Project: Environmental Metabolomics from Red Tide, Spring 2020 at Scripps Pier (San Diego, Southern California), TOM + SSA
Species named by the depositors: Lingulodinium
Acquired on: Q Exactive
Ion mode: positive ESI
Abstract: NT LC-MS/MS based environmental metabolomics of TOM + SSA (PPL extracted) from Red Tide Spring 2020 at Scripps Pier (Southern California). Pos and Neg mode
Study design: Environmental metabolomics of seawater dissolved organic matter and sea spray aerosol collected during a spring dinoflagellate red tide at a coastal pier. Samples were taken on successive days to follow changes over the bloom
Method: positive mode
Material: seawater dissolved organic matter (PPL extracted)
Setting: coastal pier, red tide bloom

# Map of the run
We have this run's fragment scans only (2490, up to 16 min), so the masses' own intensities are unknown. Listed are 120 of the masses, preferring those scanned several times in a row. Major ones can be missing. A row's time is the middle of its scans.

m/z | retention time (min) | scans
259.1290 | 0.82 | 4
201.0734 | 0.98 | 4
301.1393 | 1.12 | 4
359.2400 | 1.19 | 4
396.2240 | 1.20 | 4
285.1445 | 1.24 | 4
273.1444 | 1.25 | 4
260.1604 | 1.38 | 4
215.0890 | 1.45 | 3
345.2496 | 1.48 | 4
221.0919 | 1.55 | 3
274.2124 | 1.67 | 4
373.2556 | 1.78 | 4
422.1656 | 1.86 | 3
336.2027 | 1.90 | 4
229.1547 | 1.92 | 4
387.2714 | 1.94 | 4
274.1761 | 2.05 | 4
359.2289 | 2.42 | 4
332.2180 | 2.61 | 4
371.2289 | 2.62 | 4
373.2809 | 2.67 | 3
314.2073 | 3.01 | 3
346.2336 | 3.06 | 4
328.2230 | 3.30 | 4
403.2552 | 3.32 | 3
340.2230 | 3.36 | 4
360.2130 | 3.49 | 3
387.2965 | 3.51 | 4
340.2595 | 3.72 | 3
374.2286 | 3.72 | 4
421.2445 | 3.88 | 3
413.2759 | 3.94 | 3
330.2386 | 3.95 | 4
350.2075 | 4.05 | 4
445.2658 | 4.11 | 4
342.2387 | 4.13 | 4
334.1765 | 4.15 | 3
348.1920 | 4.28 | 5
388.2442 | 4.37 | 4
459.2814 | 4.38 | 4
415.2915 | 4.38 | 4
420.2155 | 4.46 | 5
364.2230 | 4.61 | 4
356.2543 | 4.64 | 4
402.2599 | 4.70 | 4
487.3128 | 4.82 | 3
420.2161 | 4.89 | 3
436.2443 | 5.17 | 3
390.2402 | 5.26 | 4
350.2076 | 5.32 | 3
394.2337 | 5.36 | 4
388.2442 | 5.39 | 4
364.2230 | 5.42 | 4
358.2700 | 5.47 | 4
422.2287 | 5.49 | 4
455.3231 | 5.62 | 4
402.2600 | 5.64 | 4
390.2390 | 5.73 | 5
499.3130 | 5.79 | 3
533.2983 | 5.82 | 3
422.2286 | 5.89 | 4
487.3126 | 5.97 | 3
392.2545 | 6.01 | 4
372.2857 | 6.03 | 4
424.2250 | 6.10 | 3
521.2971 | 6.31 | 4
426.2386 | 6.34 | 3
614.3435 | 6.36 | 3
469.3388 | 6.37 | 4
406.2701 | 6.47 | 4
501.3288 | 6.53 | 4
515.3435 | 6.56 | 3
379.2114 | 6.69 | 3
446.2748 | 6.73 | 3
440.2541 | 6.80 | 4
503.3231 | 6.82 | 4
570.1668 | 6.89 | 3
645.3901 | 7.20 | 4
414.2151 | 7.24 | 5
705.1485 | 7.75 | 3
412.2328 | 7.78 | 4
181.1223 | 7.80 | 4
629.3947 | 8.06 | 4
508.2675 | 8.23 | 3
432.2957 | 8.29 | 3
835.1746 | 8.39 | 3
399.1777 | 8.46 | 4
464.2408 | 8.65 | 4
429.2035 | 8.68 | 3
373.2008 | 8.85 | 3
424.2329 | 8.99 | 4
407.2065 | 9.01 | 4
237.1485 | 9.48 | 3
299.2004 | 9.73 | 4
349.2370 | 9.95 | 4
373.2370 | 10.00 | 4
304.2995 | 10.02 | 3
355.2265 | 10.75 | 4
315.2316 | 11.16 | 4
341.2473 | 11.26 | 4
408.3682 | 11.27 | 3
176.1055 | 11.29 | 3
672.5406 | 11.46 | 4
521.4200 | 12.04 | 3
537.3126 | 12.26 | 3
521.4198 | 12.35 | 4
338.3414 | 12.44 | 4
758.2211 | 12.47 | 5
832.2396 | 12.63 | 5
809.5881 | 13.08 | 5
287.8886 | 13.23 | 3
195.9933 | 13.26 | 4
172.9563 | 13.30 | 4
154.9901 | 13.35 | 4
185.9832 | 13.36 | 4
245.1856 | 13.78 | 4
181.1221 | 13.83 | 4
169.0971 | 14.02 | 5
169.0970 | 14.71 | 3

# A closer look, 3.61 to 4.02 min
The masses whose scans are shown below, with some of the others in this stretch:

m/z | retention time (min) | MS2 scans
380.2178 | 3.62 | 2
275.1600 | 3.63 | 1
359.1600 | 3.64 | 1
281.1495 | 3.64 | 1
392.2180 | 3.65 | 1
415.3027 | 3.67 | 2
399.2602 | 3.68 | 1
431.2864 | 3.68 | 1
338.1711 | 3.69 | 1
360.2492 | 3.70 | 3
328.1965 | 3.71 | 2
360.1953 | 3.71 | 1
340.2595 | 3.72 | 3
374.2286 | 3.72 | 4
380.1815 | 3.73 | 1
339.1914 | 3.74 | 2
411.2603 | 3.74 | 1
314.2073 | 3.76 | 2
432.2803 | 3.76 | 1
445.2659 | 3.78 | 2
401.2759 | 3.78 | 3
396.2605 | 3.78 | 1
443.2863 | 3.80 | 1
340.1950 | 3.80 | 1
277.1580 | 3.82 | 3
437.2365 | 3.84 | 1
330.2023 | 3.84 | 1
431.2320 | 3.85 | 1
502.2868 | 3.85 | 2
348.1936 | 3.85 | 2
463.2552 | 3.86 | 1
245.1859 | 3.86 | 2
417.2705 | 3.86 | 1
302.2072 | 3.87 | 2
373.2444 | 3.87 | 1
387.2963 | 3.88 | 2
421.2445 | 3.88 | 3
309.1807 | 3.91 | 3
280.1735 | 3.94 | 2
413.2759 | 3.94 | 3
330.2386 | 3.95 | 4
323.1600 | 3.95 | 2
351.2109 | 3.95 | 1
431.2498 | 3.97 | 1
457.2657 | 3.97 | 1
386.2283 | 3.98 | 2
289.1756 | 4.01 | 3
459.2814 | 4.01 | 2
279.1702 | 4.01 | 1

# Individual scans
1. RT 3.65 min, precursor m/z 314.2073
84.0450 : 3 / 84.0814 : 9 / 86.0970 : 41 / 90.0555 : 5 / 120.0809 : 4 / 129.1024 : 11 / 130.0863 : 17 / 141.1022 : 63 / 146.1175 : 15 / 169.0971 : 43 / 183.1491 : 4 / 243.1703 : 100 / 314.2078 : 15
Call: Ion C15H28N3O4+, likely [M+H]+ of C15H27N3O4; structure open.
Peak assignments: 84.0814 C5H10N+; 86.0970 C5H12N+; 90.0555 C3H8NO2+; 129.1024 C6H13N2O+; 130.0863 C6H12NO2+; 141.1022 C7H13N2O+; 146.1175 C7H16NO2+; 169.0971 C8H13N2O2+; 183.1491 C10H19N2O+; 243.1703 C12H23N2O3+ (C3H5NO lost); 314.2078 precursor

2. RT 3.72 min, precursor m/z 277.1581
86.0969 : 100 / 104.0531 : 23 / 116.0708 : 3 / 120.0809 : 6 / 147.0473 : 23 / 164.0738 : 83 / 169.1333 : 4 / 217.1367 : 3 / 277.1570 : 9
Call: Ion C12H25N2O3S+, likely [M+H]+ of C12H24N2O3S; structure open.
Peak assignments: 86.0969 C5H12N+; 104.0531 C4H10NS+; 147.0473 C6H11O2S+; 164.0738 C6H14NO2S+; 169.1333 C9H17N2O+; 277.1570 precursor
Structure candidates for C12H24N2O3S [M+H]+, most likely first: COC(=O)C(CCSC)NC(=O)C(N)CC(C)C (in silico) 0.12; other 0.88

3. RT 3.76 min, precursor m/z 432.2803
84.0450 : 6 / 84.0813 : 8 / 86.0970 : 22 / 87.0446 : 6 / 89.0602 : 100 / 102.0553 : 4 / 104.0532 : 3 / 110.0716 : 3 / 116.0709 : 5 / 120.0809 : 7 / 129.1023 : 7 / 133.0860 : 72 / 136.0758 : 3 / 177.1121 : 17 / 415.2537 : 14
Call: Composition C18H42NO10+; not identified further. Class: Organooxygen compounds.
Peak assignments: 87.0446 C4H7O2+; 89.0602 C4H9O2+; 133.0860 C6H13O3+; 177.1121 C8H17O4+; 415.2537 C18H39O10+ (NH3 lost)

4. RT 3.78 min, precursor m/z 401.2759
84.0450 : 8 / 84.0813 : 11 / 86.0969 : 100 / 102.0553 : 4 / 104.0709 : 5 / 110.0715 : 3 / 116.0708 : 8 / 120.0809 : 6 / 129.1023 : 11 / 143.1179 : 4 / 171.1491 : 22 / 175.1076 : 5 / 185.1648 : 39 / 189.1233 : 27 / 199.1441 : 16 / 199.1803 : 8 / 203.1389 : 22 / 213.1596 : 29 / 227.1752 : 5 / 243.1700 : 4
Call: Ion C19H37N4O5+, likely [M+H]+ of C19H36N4O5; structure open.
Peak assignments: 84.0450 C4H6NO+; 84.0813 C5H10N+; 86.0969 C5H12N+; 102.0553 C4H8NO2+; 104.0709 C4H10NO2+; 116.0708 C5H10NO2+; 129.1023 C6H13N2O+; 143.1179 C7H15N2O+; 171.1491 C9H19N2O+; 175.1076 C7H15N2O3+; 185.1648 C10H21N2O+; 189.1233 C8H17N2O3+; 199.1441 C10H19N2O2+; 199.1803 C11H23N2O+; 203.1389 C9H19N2O3+; 213.1596 C11H21N2O2+; 227.1752 C12H23N2O2+

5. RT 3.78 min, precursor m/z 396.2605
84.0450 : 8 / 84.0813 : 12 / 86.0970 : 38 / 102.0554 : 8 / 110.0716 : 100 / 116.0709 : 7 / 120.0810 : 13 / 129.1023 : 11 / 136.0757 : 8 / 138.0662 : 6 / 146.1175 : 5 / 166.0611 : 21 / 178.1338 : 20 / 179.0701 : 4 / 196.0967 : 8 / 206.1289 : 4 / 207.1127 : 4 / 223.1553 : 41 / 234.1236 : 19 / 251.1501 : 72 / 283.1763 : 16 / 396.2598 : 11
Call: Ion C19H34N5O4+, likely [M+H]+ of C19H33N5O4; structure open. Class: Polypeptides.
Peak assignments: 84.0450 C4H6NO+; 84.0813 C5H10N+; 86.0970 C5H12N+; 102.0554 C4H8NO2+; 110.0716 C5H8N3+; 116.0709 C5H10NO2+; 129.1023 C6H13N2O+; 136.0757 C8H10NO+; 138.0662 C6H8N3O+; 146.1175 C7H16NO2+; 166.0611 C7H8N3O2+; 178.1338 C10H16N3+; 196.0967 C10H14NO3+; 223.1553 C11H19N4O+; 234.1236 C12H16N3O2+; 251.1501 C12H19N4O2+; 283.1763 C13H23N4O3+; 396.2598 precursor

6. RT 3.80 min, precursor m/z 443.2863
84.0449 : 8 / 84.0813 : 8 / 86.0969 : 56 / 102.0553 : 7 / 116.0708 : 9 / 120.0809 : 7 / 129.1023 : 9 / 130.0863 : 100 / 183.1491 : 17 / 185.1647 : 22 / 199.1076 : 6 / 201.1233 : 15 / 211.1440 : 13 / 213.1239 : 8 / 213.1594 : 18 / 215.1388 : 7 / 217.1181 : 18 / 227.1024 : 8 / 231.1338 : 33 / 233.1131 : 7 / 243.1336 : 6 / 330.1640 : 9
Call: Ion C21H39N4O6+, likely [M+H]+ of C21H38N4O6; structure open.
Peak assignments: 84.0449 C4H6NO+; 84.0813 C5H10N+; 86.0969 C5H12N+; 102.0553 C4H8NO2+; 116.0708 C5H10NO2+; 129.1023 C6H13N2O+; 130.0863 C6H12NO2+; 183.1491 C10H19N2O+; 185.1647 C10H21N2O+; 199.1076 C9H15N2O3+; 201.1233 C9H17N2O3+; 211.1440 C11H19N2O2+; 213.1239 C10H17N2O3+; 213.1594 C11H21N2O2+; 215.1388 C10H19N2O3+; 217.1181 C9H17N2O4+; 227.1024 C10H15N2O4+; 231.1338 C10H19N2O4+; 233.1131 C9H17N2O5+; 243.1336 C11H19N2O4+

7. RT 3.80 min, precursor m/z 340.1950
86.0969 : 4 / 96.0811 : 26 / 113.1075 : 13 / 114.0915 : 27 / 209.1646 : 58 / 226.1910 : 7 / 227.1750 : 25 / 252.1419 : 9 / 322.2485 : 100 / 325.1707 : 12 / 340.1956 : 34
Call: Tentative composition C17H27N2O5+. What was isolated is the M+1 isotope of that ion.

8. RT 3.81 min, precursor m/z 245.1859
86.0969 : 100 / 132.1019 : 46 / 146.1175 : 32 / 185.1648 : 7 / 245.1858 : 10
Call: Ion C12H25N2O3+, likely [M+H]+ of C12H24N2O3; structure open. Class: Carboxylic acids and derivatives.
Peak assignments: 86.0969 C5H12N+; 132.1019 C6H14NO2+; 146.1175 C7H16NO2+ (C5H9NO lost); 185.1648 C10H21N2O+ (C2H4O2 lost); 245.1858 precursor
Structure candidates for C12H24N2O3 [M+H]+, most likely first: H-Leu-Ile-OH, CCC(C)C(NC(=O)C(N)CC(C)C)C(=O)O 0.42; Leucylleucine, CC(C)CC(N)C(=O)NC(CC(C)C)C(=O)O 0.06; H-Ile-Leu-OH, CCC(C)C(N)C(=O)NC(CC(C)C)C(=O)O 0.04; other 0.48

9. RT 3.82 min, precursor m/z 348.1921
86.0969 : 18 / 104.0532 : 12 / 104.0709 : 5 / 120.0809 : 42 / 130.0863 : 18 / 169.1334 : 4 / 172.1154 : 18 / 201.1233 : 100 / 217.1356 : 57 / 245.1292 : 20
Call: Ion C18H26N3O4+, likely [M+H]+ of C18H25N3O4; structure open. A better scan would help confirm this.
Peak assignments: 86.0969 C5H12N+; 104.0709 C4H10NO2+; 130.0863 C6H12NO2+; 201.1233 C9H17N2O3+; 245.1292 C14H17N2O2+
Structure candidates for C18H25N3O4 [M+H]+, most likely first: COC(=O)C(Cc1ccccc1)NC(=O)C(C)NC(=O)C1CCCN1 (in silico) 0.15; other 0.85

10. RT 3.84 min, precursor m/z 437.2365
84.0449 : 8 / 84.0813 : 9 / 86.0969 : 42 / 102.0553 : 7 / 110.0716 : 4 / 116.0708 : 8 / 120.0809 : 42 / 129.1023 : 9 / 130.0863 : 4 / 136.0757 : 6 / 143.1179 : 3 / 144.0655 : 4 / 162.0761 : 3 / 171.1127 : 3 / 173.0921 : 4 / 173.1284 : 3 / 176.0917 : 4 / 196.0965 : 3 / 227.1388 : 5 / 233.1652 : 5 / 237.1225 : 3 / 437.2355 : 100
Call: Fragments with one fitting formula: 173.1284 C8H17N2O2+, 173.0921 C7H13N2O3+, 171.1127 C8H15N2O2+, 162.0761 C6H12NO4+, 144.0655 C6H10NO3+, 143.1179 C7H15N2O+, 136.0757 C8H10NO+, 130.0863 C6H12NO2+, 129.1023 C6H13N2O+, 116.0708 C5H10NO2+, 110.0716 C5H8N3+, 102.0553 C4H8NO2+, 86.0969 C5H12N+, 84.0813 C5H10N+, 84.0449 C4H6NO+. Commonly read as 86.0969 (leucine or isoleucine immonium), 84.0813 (lysine or pipecolate immonium), 84.0449 (glutamate or glutamine fragment), though other structures fit.

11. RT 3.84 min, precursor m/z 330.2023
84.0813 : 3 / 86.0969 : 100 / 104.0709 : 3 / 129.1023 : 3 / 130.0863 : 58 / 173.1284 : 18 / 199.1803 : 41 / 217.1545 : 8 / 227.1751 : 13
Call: Ion C15H28N3O5+, likely [M+H]+ of C15H27N3O5; structure open.
Peak assignments: 86.0969 C5H12N+; 130.0863 C6H12NO2+; 173.1284 C8H17N2O2+; 199.1803 C11H23N2O+; 217.1545 C10H21N2O3+; 227.1751 C12H23N2O2+

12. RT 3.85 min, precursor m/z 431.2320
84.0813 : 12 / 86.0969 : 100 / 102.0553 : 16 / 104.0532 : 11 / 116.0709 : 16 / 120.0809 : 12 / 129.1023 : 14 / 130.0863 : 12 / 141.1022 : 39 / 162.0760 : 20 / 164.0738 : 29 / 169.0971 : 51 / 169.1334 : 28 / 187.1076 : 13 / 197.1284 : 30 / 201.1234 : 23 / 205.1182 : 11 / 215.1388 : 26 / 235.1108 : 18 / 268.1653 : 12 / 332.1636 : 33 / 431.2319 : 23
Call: Tentative composition C19H35N4O5S+.
Peak assignments: 84.0813 C5H10N+; 86.0969 C5H12N+; 102.0553 C4H8NO2+; 104.0532 C4H10NS+; 116.0709 C5H10NO2+; 129.1023 C6H13N2O+; 130.0863 C6H12NO2+; 141.1022 C7H13N2O+; 162.0760 C6H12NO4+; 164.0738 C6H14NO2S+; 169.0971 C8H13N2O2+; 169.1334 C9H17N2O+; 187.1076 C8H15N2O3+; 197.1284 C10H17N2O2+; 201.1234 C9H17N2O3+; 205.1182 C8H17N2O4+; 215.1388 C10H19N2O3+; 268.1653 C13H22N3O3+; 332.1636 C14H26N3O4S+ (C5H9NO lost); 431.2319 precursor

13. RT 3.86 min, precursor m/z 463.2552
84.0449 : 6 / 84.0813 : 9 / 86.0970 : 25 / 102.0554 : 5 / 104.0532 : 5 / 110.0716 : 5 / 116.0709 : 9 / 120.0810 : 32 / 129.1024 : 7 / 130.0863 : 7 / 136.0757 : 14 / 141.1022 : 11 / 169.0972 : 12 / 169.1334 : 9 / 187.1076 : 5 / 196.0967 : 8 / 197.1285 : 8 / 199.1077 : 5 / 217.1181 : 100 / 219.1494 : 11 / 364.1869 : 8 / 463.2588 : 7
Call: Tentative composition C23H35N4O6+.
Peak assignments: 84.0449 C4H6NO+; 84.0813 C5H10N+; 86.0970 C5H12N+; 102.0554 C4H8NO2+; 110.0716 C5H8N3+; 116.0709 C5H10NO2+; 129.1024 C6H13N2O+; 130.0863 C6H12NO2+; 136.0757 C8H10NO+; 141.1022 C7H13N2O+; 169.0972 C8H13N2O2+; 169.1334 C9H17N2O+; 187.1076 C8H15N2O3+; 196.0967 C10H14NO3+; 197.1285 C10H17N2O2+; 199.1077 C9H15N2O3+; 217.1181 C9H17N2O4+; 219.1494 C13H19N2O+; 364.1869 C18H26N3O5+ (C5H9NO lost); 463.2588 precursor

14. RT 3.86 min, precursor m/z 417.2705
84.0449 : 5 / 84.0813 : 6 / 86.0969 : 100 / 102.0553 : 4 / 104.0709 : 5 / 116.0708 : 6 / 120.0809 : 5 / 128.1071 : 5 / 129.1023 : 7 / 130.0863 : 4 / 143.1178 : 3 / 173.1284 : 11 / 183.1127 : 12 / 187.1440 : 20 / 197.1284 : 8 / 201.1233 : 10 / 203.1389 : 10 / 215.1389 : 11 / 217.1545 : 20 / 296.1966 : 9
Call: Ion C19H37N4O6+, likely [M+H]+ of C19H36N4O6; structure open.
Peak assignments: 84.0449 C4H6NO+; 84.0813 C5H10N+; 86.0969 C5H12N+; 102.0553 C4H8NO2+; 104.0709 C4H10NO2+; 116.0708 C5H10NO2+; 128.1071 C7H14NO+; 129.1023 C6H13N2O+; 130.0863 C6H12NO2+; 173.1284 C8H17N2O2+; 183.1127 C9H15N2O2+; 187.1440 C9H19N2O2+; 197.1284 C10H17N2O2+; 201.1233 C9H17N2O3+; 203.1389 C9H19N2O3+; 215.1389 C10H19N2O3+; 217.1545 C10H21N2O3+; 296.1966 C15H26N3O3+

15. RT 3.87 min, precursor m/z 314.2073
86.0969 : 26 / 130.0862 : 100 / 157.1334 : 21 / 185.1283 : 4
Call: Ion C15H28N3O4+, likely [M+H]+ of C15H27N3O4; structure open.
Peak assignments: 86.0969 C5H12N+; 130.0862 C6H12NO2+; 157.1334 C8H17N2O+

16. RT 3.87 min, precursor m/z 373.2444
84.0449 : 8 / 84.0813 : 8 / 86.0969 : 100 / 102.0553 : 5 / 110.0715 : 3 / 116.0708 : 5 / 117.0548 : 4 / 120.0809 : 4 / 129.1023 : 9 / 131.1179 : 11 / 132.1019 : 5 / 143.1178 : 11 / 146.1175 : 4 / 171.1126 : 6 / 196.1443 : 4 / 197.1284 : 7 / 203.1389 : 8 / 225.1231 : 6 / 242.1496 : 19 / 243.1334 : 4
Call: Tentatively Gln-Leu-Ile, CCC(C)C(NC(=O)C(CC(C)C)NC(=O)C(N)CCC(N)=O)C(=O)O or a related isomer (C17H32N4O5, [M+H]+).
Peak assignments: 84.0449 C4H6NO+; 84.0813 C5H10N+; 86.0969 C5H12N+; 102.0553 C4H8NO2+; 116.0708 C5H10NO2+; 129.1023 C6H13N2O+; 131.1179 C6H15N2O+; 132.1019 C6H14NO2+; 143.1178 C7H15N2O+; 146.1175 C7H16NO2+; 171.1126 C8H15N2O2+; 196.1443 C10H18N3O+; 197.1284 C10H17N2O2+; 203.1389 C9H19N2O3+; 225.1231 C11H17N2O3+; 242.1496 C11H20N3O3+

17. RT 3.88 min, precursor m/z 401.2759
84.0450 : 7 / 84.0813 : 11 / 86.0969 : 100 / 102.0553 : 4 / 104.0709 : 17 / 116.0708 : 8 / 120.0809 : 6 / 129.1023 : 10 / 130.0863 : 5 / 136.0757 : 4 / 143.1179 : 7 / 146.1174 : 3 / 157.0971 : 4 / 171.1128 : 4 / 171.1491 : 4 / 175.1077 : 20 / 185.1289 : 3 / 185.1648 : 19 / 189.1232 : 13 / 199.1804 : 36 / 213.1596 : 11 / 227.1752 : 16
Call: Ion C19H37N4O5+, likely [M+H]+ of C19H36N4O5; structure open.
Peak assignments: 84.0450 C4H6NO+; 84.0813 C5H10N+; 86.0969 C5H12N+; 102.0553 C4H8NO2+; 104.0709 C4H10NO2+; 116.0708 C5H10NO2+; 129.1023 C6H13N2O+; 130.0863 C6H12NO2+; 143.1179 C7H15N2O+; 175.1077 C7H15N2O3+; 185.1648 C10H21N2O+; 189.1232 C8H17N2O3+; 199.1804 C11H23N2O+; 213.1596 C11H21N2O2+; 227.1752 C12H23N2O2+

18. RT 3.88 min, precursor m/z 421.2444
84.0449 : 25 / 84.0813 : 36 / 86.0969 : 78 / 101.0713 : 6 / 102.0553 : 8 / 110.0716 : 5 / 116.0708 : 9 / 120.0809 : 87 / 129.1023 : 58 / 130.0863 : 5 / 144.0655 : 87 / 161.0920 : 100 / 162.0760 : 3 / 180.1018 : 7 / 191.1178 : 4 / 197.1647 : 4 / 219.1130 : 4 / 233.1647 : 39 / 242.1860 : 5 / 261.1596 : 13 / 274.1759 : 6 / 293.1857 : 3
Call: Ion C21H33N4O5+, likely [M+H]+ of C21H32N4O5; structure open.
Peak assignments: 84.0449 C4H6NO+; 84.0813 C5H10N+; 86.0969 C5H12N+; 101.0713 C4H9N2O+; 102.0553 C4H8NO2+; 110.0716 C5H8N3+; 116.0708 C5H10NO2+; 129.1023 C6H13N2O+; 130.0863 C6H12NO2+; 144.0655 C6H10NO3+; 161.0920 C6H13N2O3+; 180.1018 C10H14NO2+; 197.1647 C11H21N2O+; 233.1647 C14H21N2O+; 242.1860 C12H24N3O2+; 261.1596 C15H21N2O2+; 274.1759 C12H24N3O4+

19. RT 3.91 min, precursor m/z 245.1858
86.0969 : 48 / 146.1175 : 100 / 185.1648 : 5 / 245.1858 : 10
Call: Ion C12H25N2O3+, likely [M+H]+ of C12H24N2O3; structure open. Class: Carboxylic acids and derivatives.
Peak assignments: 86.0969 C5H12N+; 146.1175 C7H16NO2+ (C5H9NO lost); 185.1648 C10H21N2O+ (C2H4O2 lost); 245.1858 precursor
Structure candidates for C12H24N2O3 [M+H]+, most likely first: COC(=O)C(CC(C)C)NC(=O)C(N)C(C)C 0.12; other 0.88

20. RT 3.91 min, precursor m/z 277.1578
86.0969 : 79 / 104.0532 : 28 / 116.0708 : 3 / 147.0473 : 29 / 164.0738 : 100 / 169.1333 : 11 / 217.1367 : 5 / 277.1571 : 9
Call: Ion C12H25N2O3S+, likely [M+H]+ of C12H24N2O3S; structure open. Class: Carboxylic acids and derivatives.
Peak assignments: 86.0969 C5H12N+; 104.0532 C4H10NS+; 147.0473 C6H11O2S+; 164.0738 C6H14NO2S+; 169.1333 C9H17N2O+; 217.1367 C10H21N2OS+ (C2H4O2 lost); 277.1571 precursor
Structure candidates for C12H24N2O3S [M+H]+, most likely first: COC(=O)C(CCSC)NC(=O)C(N)CC(C)C (in silico) 0.12; other 0.88

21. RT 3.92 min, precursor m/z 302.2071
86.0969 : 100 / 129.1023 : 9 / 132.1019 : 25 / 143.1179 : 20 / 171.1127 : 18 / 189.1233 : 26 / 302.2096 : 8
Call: Ion C14H28N3O4+, likely [M+H]+ of C14H27N3O4; structure open.
Peak assignments: 86.0969 C5H12N+; 129.1023 C6H13N2O+; 132.1019 C6H14NO2+; 143.1179 C7H15N2O+; 171.1127 C8H15N2O2+; 189.1233 C8H17N2O3+; 302.2096 precursor

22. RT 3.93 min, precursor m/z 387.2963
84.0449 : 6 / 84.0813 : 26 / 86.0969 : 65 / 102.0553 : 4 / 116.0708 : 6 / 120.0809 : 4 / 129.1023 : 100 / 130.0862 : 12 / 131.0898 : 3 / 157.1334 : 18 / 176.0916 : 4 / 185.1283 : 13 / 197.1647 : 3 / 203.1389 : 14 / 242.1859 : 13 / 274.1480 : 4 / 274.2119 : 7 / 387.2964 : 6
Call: Ion C19H39N4O4+, likely [M+H]+ of C19H38N4O4; structure open. Class: Polypeptides.
Peak assignments: 84.0449 C4H6NO+; 84.0813 C5H10N+; 86.0969 C5H12N+; 116.0708 C5H10NO2+; 129.1023 C6H13N2O+; 130.0862 C6H12NO2+; 157.1334 C8H17N2O+; 185.1283 C9H17N2O2+; 203.1389 C9H19N2O3+; 242.1859 C12H24N3O2+; 387.2964 precursor

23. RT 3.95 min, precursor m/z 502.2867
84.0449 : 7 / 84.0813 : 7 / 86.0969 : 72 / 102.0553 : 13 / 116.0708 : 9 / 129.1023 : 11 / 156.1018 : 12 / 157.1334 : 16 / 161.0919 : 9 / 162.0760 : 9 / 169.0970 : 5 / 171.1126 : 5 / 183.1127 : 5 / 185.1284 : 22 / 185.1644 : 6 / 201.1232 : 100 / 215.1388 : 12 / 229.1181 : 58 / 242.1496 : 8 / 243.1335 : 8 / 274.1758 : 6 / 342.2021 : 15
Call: Tentative composition C22H40N5O8+. The call may need more than this one scan.
Peak assignments: 84.0449 C4H6NO+; 84.0813 C5H10N+; 86.0969 C5H12N+; 102.0553 C4H8NO2+; 116.0708 C5H10NO2+; 129.1023 C6H13N2O+; 156.1018 C8H14NO2+; 157.1334 C8H17N2O+; 161.0919 C6H13N2O3+; 162.0760 C6H12NO4+; 169.0970 C8H13N2O2+; 171.1126 C8H15N2O2+; 183.1127 C9H15N2O2+; 185.1284 C9H17N2O2+; 185.1644 C10H21N2O+; 201.1232 C9H17N2O3+; 215.1388 C10H19N2O3+; 229.1181 C10H17N2O4+; 242.1496 C11H20N3O3+; 243.1335 C11H19N2O4+; 274.1758 C12H24N3O4+; 342.2021 C16H28N3O5+

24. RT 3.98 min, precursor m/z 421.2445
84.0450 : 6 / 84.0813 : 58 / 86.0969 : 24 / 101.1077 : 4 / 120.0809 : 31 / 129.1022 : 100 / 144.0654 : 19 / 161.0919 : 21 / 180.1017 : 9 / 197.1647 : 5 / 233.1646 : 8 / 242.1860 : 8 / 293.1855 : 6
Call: Ion C21H33N4O5+, likely [M+H]+ of C21H32N4O5; structure open.
Peak assignments: 84.0450 C4H6NO+; 84.0813 C5H10N+; 86.0969 C5H12N+; 129.1022 C6H13N2O+; 144.0654 C6H10NO3+; 161.0919 C6H13N2O3+; 180.1017 C10H14NO2+; 197.1647 C11H21N2O+; 233.1646 C14H21N2O+; 242.1860 C12H24N3O2+

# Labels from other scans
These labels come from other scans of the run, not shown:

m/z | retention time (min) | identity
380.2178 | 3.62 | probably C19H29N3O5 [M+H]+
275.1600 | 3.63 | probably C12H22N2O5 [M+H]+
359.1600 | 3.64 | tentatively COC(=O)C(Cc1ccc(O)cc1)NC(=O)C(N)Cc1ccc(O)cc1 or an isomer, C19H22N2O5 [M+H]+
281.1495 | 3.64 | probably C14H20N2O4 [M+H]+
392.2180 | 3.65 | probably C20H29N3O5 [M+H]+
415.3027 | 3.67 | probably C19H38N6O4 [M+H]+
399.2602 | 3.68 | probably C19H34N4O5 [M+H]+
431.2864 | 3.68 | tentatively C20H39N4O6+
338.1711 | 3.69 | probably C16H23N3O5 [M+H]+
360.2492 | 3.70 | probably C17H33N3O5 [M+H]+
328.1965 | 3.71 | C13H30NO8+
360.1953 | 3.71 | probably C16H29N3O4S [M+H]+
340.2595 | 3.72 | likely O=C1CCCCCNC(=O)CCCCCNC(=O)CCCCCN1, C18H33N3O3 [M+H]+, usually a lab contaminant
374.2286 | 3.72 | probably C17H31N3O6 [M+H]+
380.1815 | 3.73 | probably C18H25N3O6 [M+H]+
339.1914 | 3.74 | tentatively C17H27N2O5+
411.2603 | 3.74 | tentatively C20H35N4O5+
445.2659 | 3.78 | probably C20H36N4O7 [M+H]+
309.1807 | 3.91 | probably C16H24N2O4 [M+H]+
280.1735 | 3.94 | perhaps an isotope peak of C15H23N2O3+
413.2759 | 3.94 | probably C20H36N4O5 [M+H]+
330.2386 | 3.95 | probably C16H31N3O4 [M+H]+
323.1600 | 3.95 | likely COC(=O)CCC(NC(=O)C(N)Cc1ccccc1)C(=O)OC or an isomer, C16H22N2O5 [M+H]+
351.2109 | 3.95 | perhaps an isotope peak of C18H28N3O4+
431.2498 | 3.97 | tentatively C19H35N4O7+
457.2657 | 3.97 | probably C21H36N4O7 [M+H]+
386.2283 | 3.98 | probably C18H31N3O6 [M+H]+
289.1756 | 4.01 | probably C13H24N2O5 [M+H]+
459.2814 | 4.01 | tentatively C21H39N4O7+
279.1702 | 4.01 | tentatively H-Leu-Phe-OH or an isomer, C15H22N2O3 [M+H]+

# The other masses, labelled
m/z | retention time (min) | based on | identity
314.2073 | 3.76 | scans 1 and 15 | probably C15H27N3O4 [M+H]+
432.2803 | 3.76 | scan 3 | C18H42NO10+
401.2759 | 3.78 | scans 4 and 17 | probably C19H36N4O5 [M+H]+
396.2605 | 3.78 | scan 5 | probably C19H33N5O4 [M+H]+
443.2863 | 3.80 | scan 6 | probably C21H38N4O6 [M+H]+
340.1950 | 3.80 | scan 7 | perhaps an isotope peak of C17H27N2O5+
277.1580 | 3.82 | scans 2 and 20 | probably C12H24N2O3S [M+H]+
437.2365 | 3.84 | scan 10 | not assigned
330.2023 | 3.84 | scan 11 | probably C15H27N3O5 [M+H]+
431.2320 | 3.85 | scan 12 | tentatively C19H35N4O5S+
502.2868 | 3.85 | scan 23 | tentatively C22H40N5O8+
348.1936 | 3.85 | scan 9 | probably C18H25N3O4 [M+H]+
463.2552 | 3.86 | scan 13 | tentatively C23H35N4O6+
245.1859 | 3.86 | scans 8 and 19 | probably C12H24N2O3 [M+H]+
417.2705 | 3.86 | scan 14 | probably C19H36N4O6 [M+H]+
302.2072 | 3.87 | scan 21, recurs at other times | probably C14H27N3O4 [M+H]+ (perhaps background, or a peak's tail)
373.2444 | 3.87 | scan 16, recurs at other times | tentatively Gln-Leu-Ile or an isomer, C17H32N4O5 [M+H]+ (perhaps background, or a peak's tail)
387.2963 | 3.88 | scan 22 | probably C19H38N4O4 [M+H]+
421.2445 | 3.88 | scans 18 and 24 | probably C21H32N4O5 [M+H]+